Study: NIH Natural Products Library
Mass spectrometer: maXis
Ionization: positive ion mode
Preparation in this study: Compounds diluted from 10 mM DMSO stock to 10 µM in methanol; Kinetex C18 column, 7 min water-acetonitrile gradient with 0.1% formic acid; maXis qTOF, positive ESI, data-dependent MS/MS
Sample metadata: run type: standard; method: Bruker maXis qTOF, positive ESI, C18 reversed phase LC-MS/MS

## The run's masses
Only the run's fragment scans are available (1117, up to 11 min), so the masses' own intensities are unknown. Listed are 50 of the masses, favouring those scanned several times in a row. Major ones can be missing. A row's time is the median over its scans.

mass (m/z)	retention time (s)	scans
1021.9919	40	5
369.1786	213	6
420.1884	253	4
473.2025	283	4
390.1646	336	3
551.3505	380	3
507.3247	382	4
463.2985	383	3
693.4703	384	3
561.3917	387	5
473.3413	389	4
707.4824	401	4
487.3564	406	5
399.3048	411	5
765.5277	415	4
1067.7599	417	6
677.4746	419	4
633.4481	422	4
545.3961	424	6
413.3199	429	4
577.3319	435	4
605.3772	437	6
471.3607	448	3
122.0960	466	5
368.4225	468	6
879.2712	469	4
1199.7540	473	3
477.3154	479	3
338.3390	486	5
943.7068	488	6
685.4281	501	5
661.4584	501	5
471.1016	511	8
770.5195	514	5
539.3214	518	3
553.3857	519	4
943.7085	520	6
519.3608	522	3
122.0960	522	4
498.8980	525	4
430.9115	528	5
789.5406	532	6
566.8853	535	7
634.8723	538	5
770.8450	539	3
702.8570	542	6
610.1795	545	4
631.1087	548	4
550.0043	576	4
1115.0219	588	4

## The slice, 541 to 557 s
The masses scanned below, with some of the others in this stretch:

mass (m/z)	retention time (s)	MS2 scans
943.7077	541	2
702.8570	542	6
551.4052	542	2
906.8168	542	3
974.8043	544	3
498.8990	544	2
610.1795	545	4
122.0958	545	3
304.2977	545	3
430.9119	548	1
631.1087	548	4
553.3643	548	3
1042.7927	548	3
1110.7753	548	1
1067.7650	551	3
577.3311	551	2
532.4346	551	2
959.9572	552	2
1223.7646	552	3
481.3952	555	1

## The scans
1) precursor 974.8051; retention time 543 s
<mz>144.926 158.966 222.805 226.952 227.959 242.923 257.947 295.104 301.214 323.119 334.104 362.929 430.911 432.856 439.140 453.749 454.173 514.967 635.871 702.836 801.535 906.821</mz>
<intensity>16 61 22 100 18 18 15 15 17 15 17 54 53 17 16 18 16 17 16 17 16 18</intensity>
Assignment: Best ion formula, uncertain: C63H108NO6+. This scan alone may not settle the call. Much of the strong signal is not assigned to this ion.

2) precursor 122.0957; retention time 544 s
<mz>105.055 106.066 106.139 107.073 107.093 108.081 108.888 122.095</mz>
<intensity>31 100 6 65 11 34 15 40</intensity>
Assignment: [M+H]+ of C8H11N; best candidate, uncertain: N,N-Dimethylaniline, CN(C)c1ccccc1. Estimated probability 0.56.
Annotated peaks: m/z 108.081 C7H10N+ loss of CH2; m/z 106.066 C7H8N+ loss of CH4
Candidates for C8H11N [M+H]+, with the chance of each: N,N-Dimethylaniline, CN(C)c1ccccc1, p=56%; 2,4,6-Trimethylpyridine, Cc1cc(C)nc(C)c1, p=5%; other, p=39%

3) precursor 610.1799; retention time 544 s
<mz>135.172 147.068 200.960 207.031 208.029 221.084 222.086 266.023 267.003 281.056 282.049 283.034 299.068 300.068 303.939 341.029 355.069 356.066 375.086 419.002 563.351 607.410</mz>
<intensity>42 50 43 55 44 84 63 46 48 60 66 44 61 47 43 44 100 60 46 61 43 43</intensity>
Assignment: Best ion formula, uncertain: C27H32NO15+. This scan alone may not settle the call. Estimated probability 0.54.
Annotated peaks: m/z 341.029 C17H9O8+; m/z 300.068 C19H10NO3+; m/z 299.068 C20H11O3+; m/z 282.049 C8H12NO10+; m/z 207.031 C10H7O5+

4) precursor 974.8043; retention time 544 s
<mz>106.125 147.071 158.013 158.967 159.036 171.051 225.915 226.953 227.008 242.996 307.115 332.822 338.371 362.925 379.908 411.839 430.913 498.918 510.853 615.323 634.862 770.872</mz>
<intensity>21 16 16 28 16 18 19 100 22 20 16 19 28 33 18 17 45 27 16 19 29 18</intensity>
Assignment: Best ion formula, uncertain: C63H108NO6+. This scan alone may not settle the call. Much of the strong signal is not assigned to this ion.

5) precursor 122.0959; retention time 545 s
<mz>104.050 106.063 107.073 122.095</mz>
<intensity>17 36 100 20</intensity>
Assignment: [M+H]+ of C8H11N; best candidate, uncertain: N,N-Dimethylaniline, CN(C)c1ccccc1. This scan alone may not settle the call. Estimated probability 0.55.
Candidates for C8H11N [M+H]+, with the chance of each: N,N-Dimethylaniline, CN(C)c1ccccc1, p=55%; 2,4,6-Trimethylpyridine, Cc1cc(C)nc(C)c1, p=5%; other, p=40%

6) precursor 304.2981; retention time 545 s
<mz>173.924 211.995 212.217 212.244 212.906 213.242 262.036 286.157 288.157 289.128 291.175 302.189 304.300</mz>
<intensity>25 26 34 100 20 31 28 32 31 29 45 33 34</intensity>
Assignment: Ion formula C21H38N+; adduct and structure open. This scan alone may not settle the call. Much of the strong signal is not assigned to this ion.

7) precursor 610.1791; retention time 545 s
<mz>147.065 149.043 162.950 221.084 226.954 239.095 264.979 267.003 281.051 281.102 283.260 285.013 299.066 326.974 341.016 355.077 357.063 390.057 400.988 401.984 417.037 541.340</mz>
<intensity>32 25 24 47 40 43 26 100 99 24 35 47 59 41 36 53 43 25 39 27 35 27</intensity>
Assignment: Best ion formula, uncertain: C27H32NO15+. This scan alone may not settle the call. Estimated probability 0.56.
Annotated peaks: m/z 357.063 C18H13O8+; m/z 341.016 C13H9O11+; m/z 281.102 C14H17O6+; m/z 281.051 C9H13O10+; m/z 149.043 C5H9O5+; m/z 147.065 C6H11O4+

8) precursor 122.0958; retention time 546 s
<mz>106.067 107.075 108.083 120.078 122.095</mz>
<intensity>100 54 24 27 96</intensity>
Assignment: [M+H]+ of C8H11N; best candidate, uncertain: N,N-Dimethylaniline, CN(C)c1ccccc1. Estimated probability 0.58. Likely class: Pyridines and derivatives.
Annotated peaks: m/z 122.095 C8H12N+ (precursor); m/z 108.083 C7H10N+ loss of CH2; m/z 106.067 C7H8N+ loss of CH4
Candidates for C8H11N [M+H]+, with the chance of each: N,N-Dimethylaniline, CN(C)c1ccccc1, p=58%; 2,4,6-Trimethylpyridine, Cc1cc(C)nc(C)c1, p=5%; other, p=37%

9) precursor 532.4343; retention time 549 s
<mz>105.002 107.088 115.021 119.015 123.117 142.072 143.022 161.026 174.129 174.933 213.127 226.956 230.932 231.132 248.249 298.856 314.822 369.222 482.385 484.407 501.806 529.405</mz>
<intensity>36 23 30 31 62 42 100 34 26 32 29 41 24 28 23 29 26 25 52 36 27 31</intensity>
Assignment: Best ion formula, uncertain: C33H58NO4+. Much of the strong signal is not assigned to this ion.

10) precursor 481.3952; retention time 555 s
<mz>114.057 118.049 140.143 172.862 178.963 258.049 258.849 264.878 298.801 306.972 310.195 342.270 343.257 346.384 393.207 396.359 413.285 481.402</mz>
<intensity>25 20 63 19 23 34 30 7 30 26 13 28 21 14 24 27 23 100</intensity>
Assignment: Small ions: 140.143 C9H18N+, 118.049 C4H8NO3+, 114.057 C5H8NO2+.

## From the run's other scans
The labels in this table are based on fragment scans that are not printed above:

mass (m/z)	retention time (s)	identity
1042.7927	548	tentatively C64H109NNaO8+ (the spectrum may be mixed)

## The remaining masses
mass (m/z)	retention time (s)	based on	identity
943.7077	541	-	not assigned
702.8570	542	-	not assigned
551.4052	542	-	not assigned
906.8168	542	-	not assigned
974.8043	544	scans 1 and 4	tentatively C63H108NO6+ (the spectrum may be mixed)
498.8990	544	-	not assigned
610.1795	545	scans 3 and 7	tentatively C27H32NO15+
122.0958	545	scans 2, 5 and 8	tentatively N,N-Dimethylaniline, C8H11N [M+H]+, usually a lab contaminant
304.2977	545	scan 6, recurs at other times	probably C21H38N+ (the spectrum may be mixed) (perhaps background, or a peak's tail)
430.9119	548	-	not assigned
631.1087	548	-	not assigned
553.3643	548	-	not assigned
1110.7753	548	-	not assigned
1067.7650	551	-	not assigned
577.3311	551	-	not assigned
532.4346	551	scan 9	tentatively C33H58NO4+ (the spectrum may be mixed)
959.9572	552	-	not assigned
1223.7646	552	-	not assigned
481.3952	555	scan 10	not assigned